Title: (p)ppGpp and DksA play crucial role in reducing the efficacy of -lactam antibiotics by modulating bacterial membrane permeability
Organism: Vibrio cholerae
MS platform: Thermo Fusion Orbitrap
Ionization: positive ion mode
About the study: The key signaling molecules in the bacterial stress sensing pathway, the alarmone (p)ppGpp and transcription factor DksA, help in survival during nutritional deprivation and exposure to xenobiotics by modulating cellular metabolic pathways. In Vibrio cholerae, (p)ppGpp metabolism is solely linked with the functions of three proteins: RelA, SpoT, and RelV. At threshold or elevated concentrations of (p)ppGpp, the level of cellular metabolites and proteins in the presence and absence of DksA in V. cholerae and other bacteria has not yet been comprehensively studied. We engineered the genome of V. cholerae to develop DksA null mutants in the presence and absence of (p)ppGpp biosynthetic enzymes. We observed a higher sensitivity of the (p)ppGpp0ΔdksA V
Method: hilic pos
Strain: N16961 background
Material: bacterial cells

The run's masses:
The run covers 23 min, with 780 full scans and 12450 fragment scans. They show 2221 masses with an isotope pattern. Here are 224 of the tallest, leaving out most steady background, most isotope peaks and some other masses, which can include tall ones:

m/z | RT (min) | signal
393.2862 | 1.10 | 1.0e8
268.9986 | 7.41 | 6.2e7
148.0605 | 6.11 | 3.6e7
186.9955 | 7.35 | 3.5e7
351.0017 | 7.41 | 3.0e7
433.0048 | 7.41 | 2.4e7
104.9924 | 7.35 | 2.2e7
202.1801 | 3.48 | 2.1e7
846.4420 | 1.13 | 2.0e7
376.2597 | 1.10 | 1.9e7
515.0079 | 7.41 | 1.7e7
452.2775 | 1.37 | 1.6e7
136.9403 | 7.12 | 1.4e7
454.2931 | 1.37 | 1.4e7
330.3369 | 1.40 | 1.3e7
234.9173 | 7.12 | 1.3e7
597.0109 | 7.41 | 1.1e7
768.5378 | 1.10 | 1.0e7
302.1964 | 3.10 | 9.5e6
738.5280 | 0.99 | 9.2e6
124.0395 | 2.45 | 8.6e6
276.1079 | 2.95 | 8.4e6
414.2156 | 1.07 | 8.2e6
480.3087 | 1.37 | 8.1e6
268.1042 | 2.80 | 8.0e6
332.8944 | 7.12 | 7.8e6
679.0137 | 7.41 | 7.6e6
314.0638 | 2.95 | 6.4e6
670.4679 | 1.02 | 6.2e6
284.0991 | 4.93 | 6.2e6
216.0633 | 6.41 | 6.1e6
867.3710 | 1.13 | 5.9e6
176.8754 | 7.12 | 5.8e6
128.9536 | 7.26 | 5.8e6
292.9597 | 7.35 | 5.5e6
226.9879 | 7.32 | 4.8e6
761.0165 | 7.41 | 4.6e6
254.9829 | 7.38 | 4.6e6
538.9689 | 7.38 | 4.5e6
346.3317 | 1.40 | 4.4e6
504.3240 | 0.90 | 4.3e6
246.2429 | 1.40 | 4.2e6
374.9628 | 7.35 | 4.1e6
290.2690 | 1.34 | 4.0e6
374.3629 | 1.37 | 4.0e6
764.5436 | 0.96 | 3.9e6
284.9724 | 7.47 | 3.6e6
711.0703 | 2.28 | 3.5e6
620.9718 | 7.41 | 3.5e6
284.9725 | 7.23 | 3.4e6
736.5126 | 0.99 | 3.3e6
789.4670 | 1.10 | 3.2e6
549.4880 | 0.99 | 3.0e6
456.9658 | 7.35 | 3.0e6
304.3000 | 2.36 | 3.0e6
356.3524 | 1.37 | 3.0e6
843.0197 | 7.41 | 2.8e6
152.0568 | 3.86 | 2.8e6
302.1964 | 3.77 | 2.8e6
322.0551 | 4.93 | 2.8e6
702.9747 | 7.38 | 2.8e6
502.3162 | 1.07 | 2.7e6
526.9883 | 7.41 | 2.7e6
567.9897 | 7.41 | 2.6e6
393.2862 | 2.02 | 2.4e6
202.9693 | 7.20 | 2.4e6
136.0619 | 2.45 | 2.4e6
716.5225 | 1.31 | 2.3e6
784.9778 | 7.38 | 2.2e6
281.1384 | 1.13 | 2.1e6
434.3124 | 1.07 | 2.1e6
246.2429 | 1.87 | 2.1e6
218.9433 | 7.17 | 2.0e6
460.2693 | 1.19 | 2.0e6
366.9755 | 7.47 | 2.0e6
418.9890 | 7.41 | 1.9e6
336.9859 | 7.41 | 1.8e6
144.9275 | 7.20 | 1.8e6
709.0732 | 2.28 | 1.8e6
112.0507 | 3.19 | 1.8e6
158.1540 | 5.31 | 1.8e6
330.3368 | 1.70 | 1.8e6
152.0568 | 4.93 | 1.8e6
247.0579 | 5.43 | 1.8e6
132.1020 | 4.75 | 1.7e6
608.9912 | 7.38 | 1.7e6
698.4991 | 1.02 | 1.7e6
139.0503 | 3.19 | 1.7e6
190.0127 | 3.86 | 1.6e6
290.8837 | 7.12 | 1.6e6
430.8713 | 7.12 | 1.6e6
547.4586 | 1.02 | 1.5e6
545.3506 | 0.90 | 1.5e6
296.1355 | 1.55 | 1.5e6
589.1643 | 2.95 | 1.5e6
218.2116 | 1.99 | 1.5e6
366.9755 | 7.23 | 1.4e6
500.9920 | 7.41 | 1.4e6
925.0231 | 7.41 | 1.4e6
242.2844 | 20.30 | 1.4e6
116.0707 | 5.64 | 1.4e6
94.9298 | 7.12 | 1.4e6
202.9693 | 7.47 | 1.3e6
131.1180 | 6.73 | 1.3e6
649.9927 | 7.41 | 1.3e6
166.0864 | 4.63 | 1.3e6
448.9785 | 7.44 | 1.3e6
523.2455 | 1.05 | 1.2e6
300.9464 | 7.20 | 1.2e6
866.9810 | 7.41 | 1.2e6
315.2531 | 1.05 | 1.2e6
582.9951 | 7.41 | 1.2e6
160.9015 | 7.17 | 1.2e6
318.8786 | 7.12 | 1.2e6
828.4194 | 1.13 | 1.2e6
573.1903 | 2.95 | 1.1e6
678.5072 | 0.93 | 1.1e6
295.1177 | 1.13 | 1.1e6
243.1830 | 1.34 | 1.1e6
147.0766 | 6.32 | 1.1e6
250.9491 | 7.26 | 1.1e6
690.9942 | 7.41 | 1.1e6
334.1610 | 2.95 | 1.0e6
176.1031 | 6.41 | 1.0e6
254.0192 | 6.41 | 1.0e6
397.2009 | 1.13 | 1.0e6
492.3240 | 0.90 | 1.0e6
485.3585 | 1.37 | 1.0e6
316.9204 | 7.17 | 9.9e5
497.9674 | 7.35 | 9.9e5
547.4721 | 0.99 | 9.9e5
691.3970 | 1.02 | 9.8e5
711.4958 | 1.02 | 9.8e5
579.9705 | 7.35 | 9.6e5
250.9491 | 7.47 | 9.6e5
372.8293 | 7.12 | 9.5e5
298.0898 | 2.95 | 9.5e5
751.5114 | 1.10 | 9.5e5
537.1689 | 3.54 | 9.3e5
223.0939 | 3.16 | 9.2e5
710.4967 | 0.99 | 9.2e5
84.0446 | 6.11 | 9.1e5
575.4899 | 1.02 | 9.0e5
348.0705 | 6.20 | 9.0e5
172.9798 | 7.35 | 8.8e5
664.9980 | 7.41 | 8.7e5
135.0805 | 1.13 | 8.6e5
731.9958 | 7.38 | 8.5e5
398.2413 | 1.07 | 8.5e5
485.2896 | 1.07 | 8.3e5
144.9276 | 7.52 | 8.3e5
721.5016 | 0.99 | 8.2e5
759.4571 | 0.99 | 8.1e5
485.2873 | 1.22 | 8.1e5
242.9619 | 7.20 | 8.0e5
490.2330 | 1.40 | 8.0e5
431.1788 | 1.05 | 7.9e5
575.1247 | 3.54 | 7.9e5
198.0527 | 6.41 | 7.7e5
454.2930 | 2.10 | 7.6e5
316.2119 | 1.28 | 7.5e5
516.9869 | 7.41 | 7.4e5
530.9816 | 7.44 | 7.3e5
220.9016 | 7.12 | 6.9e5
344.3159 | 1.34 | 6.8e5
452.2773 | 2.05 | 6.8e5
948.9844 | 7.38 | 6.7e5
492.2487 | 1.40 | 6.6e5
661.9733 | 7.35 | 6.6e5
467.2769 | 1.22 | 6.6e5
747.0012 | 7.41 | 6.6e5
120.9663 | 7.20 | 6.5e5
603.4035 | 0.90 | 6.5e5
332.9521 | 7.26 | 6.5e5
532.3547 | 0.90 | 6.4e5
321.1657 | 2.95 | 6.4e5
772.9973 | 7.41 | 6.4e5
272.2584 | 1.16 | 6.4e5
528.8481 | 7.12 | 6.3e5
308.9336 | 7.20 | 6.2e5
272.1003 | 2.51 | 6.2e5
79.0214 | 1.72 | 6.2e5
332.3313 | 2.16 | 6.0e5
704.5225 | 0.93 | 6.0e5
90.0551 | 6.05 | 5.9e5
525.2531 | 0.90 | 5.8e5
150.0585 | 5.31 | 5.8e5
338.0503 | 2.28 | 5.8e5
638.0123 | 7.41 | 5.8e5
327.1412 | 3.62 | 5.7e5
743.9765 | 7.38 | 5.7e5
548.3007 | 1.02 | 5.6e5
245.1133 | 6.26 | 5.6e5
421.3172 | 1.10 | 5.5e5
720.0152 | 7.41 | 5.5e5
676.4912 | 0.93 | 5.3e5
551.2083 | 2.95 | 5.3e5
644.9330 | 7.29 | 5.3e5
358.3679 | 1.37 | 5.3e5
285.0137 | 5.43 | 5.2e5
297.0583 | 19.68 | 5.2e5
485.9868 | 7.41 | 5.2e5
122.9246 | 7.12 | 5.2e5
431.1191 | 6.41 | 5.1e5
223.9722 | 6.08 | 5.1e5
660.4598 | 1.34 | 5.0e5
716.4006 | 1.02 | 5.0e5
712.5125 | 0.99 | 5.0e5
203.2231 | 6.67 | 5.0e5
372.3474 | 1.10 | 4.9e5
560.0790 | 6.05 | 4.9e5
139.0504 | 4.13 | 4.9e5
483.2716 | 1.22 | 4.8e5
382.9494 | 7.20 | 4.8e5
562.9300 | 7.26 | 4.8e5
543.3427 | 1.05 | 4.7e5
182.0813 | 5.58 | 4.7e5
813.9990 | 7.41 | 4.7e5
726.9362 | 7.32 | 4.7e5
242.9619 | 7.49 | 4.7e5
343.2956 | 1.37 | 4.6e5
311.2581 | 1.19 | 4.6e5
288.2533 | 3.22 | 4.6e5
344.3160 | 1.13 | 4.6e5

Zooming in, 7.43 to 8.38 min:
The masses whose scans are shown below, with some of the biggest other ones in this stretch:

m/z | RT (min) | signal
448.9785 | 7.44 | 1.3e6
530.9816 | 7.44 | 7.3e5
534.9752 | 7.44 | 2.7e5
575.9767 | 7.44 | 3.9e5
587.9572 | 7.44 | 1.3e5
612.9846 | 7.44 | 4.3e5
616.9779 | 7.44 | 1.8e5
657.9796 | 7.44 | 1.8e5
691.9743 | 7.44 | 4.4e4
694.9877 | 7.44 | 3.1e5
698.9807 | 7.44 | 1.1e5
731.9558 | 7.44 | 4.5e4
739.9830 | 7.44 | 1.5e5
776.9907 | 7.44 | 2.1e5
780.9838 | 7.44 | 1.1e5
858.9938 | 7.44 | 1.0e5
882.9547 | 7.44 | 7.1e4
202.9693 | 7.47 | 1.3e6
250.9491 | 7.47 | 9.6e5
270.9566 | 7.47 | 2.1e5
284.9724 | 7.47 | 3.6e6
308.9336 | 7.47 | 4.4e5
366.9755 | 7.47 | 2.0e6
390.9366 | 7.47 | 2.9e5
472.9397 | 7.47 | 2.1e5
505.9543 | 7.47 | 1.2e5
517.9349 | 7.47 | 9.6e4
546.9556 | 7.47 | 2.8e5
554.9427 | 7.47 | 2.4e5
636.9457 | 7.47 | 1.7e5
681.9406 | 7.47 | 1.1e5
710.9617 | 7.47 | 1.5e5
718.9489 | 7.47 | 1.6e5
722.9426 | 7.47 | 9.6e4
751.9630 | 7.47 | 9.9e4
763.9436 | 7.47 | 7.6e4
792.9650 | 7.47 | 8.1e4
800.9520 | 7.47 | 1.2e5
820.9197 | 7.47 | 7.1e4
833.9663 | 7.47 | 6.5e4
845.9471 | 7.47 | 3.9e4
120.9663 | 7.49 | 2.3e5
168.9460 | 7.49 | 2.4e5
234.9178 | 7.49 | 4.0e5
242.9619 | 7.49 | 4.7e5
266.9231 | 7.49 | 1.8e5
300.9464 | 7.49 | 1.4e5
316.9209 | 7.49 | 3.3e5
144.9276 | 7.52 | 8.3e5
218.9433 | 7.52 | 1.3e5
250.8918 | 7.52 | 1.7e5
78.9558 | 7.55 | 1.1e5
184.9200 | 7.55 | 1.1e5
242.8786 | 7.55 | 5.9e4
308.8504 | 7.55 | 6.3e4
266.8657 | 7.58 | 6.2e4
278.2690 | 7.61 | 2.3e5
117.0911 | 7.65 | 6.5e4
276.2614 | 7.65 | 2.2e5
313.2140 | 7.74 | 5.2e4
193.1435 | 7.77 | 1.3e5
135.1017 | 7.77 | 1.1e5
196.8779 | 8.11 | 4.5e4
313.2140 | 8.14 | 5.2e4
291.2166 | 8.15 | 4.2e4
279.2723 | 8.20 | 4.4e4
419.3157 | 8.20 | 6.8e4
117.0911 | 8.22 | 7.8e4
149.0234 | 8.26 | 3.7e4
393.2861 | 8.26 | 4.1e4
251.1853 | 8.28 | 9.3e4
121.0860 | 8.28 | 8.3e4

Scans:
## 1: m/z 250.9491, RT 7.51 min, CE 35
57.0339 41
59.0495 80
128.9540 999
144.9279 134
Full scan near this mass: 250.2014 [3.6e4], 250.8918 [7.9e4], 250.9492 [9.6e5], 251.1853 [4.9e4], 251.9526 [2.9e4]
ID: Likely inorganic or metal-containing ion. Confidence 0.80.

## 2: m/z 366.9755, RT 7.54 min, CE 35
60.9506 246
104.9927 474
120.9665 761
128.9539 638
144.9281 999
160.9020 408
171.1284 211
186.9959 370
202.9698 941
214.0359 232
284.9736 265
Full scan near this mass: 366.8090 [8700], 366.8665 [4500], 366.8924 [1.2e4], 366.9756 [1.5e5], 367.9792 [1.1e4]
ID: Likely inorganic or metal-containing ion. This scan alone may not settle the call. Confidence 0.78.

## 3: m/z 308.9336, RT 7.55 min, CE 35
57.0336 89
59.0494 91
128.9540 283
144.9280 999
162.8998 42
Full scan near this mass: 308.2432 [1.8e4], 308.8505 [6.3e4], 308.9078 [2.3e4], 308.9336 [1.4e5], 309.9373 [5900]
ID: Likely inorganic or metal-containing ion. Confidence 0.80.

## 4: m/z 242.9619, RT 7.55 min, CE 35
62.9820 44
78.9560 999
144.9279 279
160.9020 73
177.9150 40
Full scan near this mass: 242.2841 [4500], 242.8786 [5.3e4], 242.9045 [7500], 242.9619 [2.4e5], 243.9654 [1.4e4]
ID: Likely inorganic or metal-containing ion. Confidence 0.80.

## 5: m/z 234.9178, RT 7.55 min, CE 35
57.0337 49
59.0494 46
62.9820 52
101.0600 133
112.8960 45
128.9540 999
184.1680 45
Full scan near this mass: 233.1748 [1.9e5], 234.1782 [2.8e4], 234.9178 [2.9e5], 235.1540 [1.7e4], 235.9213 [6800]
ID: Likely inorganic or metal-containing ion. Confidence 0.80.

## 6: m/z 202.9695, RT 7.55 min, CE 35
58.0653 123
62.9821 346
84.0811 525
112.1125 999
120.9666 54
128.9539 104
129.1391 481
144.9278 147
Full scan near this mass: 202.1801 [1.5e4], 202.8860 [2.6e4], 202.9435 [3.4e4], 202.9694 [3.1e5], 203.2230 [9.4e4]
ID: Reads as salt cluster ion (C4H6O4Na2K+). This scan alone may not settle the call. Confidence 0.93.

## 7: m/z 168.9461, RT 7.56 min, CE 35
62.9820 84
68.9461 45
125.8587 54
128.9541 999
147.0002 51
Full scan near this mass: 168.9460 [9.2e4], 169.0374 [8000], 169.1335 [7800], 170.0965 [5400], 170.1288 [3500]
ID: Likely inorganic or metal-containing ion. Confidence 0.65.

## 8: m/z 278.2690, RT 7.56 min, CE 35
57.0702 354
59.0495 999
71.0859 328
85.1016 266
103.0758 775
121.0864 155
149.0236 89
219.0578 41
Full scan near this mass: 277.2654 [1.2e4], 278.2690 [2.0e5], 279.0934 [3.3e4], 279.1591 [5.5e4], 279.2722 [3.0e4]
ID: Tentatively 1-[2-(2-methoxyethoxy)ethoxy]decane, CCCCCCCCCCOCCOCCOC or a related isomer (C15H32O3, [M+NH4]+). Confidence 0.52. Likely class: Organooxygen compounds.
Annotated peaks:
- m/z 121.0864 C5H13O3+
- m/z 103.0758 C5H11O2+
- m/z 85.1016 C6H13+
- m/z 71.0859 C5H11+
- m/z 59.0495 C3H7O+
- m/z 57.0702 C4H9+

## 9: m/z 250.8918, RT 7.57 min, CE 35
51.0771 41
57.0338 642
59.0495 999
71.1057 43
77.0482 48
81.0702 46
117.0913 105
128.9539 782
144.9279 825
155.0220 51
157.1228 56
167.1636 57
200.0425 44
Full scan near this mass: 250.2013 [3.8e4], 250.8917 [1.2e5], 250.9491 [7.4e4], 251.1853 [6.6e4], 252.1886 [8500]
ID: No confident match or formula. The spectrum may be mixed.

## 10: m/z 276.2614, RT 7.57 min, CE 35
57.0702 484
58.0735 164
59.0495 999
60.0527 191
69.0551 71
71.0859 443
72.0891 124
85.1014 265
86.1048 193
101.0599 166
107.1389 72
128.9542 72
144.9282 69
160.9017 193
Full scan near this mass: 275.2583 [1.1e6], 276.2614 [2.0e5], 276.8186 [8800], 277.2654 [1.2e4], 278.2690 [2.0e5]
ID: Likely formula C16H34O3 ([M+H]+, ion C16H35O3+). What was isolated is the M+1 isotope of that ion. Confidence 0.92.

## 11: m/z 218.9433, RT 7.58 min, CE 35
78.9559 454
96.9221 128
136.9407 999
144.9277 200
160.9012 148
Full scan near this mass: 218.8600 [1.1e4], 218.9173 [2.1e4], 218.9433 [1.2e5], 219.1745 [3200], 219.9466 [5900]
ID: Likely inorganic or metal-containing ion. Confidence 0.80.

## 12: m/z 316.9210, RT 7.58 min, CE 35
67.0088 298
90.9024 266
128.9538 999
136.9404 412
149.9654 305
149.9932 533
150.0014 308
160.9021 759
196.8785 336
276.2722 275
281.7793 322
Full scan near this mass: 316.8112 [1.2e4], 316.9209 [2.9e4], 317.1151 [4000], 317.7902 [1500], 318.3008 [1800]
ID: Likely inorganic or metal-containing ion. Confidence 0.65.

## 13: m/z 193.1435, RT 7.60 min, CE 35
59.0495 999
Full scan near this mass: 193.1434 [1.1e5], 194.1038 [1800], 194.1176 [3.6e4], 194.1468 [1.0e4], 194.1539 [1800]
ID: Ion formula C9H21O4+; adduct and structure open. Confidence 0.97.
Annotated peaks:
- m/z 59.0495 C3H7O+

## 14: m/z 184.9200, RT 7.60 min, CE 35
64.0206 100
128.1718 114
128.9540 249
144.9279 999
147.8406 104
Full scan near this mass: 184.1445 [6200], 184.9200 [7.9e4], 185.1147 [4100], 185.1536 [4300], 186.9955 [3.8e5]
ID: Likely inorganic or metal-containing ion. Confidence 0.65.

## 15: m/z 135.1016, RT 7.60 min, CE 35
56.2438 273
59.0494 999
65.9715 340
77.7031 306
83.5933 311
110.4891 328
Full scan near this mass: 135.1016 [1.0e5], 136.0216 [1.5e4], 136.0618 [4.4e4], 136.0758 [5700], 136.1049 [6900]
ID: Ion formula C6H15O3+; adduct and structure open. This scan alone may not settle the call. Some main peaks are unassigned, so the spectrum may be mixed.

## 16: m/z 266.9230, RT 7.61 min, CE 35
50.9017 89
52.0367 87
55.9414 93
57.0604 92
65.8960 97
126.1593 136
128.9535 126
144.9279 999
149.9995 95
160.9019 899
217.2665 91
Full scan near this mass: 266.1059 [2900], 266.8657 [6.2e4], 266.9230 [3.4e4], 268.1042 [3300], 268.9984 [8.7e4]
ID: Likely inorganic or metal-containing ion. Confidence 0.80. The spectrum may be mixed.

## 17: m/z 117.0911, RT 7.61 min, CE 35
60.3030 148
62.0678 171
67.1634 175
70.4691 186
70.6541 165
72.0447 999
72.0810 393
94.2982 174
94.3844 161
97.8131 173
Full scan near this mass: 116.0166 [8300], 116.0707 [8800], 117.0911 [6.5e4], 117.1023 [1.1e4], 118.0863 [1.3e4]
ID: Likely formula C6H12O2 ([M+H]+, ion C6H13O2+). Some main peaks are unassigned, so the spectrum may be mixed.

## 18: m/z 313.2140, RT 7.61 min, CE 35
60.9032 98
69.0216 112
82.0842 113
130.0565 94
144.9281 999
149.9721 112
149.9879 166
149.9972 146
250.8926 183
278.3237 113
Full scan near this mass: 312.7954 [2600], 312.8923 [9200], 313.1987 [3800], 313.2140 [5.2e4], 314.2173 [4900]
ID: Ion formula C16H34KO3+; adduct and structure open. This ion alone may not settle the call. Some main peaks are unassigned, so the spectrum may be mixed.

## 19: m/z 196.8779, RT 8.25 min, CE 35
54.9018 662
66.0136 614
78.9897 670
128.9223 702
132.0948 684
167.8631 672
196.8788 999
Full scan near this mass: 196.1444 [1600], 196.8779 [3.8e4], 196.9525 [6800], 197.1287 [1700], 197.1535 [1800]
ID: Likely inorganic or metal-containing ion. This scan alone may not settle the call. Confidence 0.78.

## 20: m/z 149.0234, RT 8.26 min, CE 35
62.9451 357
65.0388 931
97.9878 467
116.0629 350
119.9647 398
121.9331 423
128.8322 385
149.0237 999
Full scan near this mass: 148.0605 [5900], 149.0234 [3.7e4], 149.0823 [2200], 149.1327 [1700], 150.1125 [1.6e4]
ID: Ion formula C8H5O3+; adduct and structure open. Possibly formed in the source. Some main peaks are unassigned, so the spectrum may be mixed.

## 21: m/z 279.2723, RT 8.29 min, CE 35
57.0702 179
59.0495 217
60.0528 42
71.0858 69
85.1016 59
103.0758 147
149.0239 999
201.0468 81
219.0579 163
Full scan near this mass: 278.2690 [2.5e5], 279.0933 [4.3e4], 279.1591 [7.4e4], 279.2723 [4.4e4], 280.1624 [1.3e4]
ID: Ion formula C15H36NO3+; adduct and structure open. What was isolated is the M+1 isotope of that ion. The spectrum may be mixed.

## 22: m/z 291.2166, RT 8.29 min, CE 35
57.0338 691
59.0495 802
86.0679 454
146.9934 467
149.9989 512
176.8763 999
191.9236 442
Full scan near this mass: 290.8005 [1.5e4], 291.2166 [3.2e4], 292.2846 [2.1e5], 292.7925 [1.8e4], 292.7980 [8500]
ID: Tentative composition C15H31O5+. This scan alone may not settle the call. Some main peaks are unassigned, so the spectrum may be mixed.

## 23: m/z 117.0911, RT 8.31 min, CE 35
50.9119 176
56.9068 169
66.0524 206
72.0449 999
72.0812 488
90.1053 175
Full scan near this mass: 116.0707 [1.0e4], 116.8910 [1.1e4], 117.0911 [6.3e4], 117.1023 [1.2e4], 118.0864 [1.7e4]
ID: Likely formula C6H12O2 ([M+H]+, ion C6H13O2+). Some main peaks are unassigned, so the spectrum may be mixed.

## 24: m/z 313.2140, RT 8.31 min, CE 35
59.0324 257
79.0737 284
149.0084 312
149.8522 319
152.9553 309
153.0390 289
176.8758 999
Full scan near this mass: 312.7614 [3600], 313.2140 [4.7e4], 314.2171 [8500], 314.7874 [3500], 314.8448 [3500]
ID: Ion formula C16H34KO3+; adduct and structure open. This ion alone may not settle the call. Some main peaks are unassigned, so the spectrum may be mixed.

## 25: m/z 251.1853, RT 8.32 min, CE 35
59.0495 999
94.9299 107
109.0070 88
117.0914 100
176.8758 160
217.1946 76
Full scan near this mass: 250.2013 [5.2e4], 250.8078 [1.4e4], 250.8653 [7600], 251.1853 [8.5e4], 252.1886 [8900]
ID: [M+H]+ of C12H26O5; best candidate, uncertain: Tetrapropylene glycol, CC(O)COC(C)COC(C)COC(C)CO. Confidence 0.51.
Candidates for C12H26O5 [M+H]+, with the chance of each:
- 0.51 Tetrapropylene glycol, CC(O)COC(C)COC(C)COC(C)CO
- 0.06 CC(O)COC(C)COCC(C)OCC(C)O
- 0.05 1-[2-[2-(2-hydroxypropoxy)propoxy]propoxy]propan-2-ol, CC(O)COCC(C)OCC(C)OCC(C)O
- 0.05 CC(O)COCC(C)OC(C)COCC(C)O
- 0.05 3-[3-[3-(3-hydroxypropoxy)propoxy]propoxy]propan-1-ol, OCCCOCCCOCCCOCCCO
- 0.28 none of these
Annotated peaks:
- m/z 117.0914 C6H13O2+
- m/z 59.0495 C3H7O+

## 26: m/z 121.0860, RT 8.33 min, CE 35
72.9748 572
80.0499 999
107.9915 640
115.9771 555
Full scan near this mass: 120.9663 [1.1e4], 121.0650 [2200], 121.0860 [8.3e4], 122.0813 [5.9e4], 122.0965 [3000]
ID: Likely formula C5H12O3 ([M+H]+, ion C5H13O3+). Some main peaks are unassigned, so the spectrum may be mixed.

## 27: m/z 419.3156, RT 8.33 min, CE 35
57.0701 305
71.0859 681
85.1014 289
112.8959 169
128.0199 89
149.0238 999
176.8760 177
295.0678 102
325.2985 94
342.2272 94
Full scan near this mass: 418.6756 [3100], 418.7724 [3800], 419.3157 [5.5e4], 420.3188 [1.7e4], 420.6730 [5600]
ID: Tentative formulas, best first: C26H43O4+, score 0.75. If right, neutral C26H42O4, [M+H]+. If C26H43O4+: fragments: 149.0238 C8H5O3+, 85.1014 C6H13+, 71.0859 C5H11+, 57.0701 C4H9+.

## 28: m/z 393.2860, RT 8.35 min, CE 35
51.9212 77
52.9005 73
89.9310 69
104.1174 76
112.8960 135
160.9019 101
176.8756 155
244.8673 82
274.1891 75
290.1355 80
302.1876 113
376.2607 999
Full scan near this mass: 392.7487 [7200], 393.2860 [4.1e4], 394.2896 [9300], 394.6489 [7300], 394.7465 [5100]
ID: [M+NH4]+ of C21H33N3O3; best candidate, uncertain: CC(C)(C)C(=O)Nc1cc(NC(=O)C(C)(C)C)cc(NC(=O)C(C)(C)C)c1. This scan alone may not settle the call. Confidence 0.56.
Candidates for C21H33N3O3 [M+NH4]+, with the chance of each:
- 0.56 CC(C)(C)C(=O)Nc1cc(NC(=O)C(C)(C)C)cc(NC(=O)C(C)(C)C)c1
- 0.44 none of these
Annotated peaks:
- m/z 376.2607 C21H34N3O3+

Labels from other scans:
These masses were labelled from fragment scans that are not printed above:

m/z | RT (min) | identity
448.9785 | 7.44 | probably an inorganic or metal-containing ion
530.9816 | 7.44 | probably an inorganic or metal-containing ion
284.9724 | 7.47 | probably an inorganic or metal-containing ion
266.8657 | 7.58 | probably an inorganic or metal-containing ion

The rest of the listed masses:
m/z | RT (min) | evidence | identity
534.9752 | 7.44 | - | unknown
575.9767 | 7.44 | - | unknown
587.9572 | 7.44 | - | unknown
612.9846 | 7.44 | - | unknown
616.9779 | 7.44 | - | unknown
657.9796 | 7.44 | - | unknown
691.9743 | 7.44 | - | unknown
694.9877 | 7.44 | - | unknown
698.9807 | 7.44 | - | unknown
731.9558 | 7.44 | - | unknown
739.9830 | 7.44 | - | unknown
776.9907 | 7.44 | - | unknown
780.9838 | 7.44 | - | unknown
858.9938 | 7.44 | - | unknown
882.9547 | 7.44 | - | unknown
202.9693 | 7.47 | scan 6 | probably a salt cluster ion
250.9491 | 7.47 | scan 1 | probably an inorganic or metal-containing ion
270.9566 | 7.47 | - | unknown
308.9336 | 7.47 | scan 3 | probably an inorganic or metal-containing ion
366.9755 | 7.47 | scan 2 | probably an inorganic or metal-containing ion
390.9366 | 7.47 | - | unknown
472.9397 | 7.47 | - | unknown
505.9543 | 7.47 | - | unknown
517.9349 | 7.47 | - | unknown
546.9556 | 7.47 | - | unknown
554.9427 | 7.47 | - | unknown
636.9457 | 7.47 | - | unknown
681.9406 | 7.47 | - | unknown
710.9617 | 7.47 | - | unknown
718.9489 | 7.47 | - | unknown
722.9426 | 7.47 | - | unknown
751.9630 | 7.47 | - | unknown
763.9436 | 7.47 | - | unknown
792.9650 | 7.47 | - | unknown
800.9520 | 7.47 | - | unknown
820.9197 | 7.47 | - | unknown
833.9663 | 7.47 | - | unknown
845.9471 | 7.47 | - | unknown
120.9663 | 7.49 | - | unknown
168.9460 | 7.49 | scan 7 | probably an inorganic or metal-containing ion
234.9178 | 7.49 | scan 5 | probably an inorganic or metal-containing ion
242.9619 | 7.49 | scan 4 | probably an inorganic or metal-containing ion
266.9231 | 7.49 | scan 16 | probably an inorganic or metal-containing ion
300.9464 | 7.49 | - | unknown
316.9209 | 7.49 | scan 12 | probably an inorganic or metal-containing ion
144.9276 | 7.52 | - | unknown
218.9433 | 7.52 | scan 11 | probably an inorganic or metal-containing ion
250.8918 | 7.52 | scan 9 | unknown
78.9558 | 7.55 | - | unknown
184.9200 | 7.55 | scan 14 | probably an inorganic or metal-containing ion
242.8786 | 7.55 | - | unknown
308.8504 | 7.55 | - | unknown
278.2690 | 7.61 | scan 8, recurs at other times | tentatively 1-[2-(2-methoxyethoxy)ethoxy]decane or an isomer, C15H32O3 [M+NH4]+, usually a lab contaminant (perhaps background, or a peak's tail)
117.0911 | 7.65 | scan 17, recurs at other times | probably C6H12O2 [M+H]+ (the spectrum may be mixed) (perhaps background, or a peak's tail)
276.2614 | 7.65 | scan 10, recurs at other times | perhaps an isotope peak of C16H35O3+ (perhaps background, or a peak's tail)
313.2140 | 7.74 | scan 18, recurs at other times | probably C16H34KO3+ (the spectrum may be mixed) (perhaps background, or a peak's tail)
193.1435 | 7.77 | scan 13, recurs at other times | C9H21O4+ (perhaps background, or a peak's tail)
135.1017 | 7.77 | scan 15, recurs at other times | probably C6H15O3+ (the spectrum may be mixed) (perhaps background, or a peak's tail)
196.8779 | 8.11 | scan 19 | probably an inorganic or metal-containing ion
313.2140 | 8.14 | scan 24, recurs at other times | probably C16H34KO3+ (the spectrum may be mixed) (perhaps background, or a peak's tail)
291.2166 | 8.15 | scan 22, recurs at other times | tentatively C15H31O5+ (the spectrum may be mixed) (perhaps background, or a peak's tail)
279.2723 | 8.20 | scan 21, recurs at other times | perhaps an isotope peak of C15H36NO3+ (perhaps background, or a peak's tail)
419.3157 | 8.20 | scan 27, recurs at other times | unknown (perhaps background, or a peak's tail)
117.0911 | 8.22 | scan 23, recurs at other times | probably C6H12O2 [M+H]+ (the spectrum may be mixed) (perhaps background, or a peak's tail)
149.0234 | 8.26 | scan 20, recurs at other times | probably C8H5O3+ (the spectrum may be mixed) (perhaps background, or a peak's tail)
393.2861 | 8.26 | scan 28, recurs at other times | tentatively CC(C)(C)C(=O)Nc1cc(NC(=O)C(C)(C)C)cc(NC(=O)C(C)(C)C)c1, C21H33N3O3 [M+NH4]+, usually a lab contaminant (perhaps background, or a peak's tail)
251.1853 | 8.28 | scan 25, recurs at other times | tentatively Tetrapropylene glycol, C12H26O5 [M+H]+, usually a lab contaminant (perhaps background, or a peak's tail)
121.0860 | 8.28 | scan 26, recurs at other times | probably C5H12O3 [M+H]+ (the spectrum may be mixed) (perhaps background, or a peak's tail)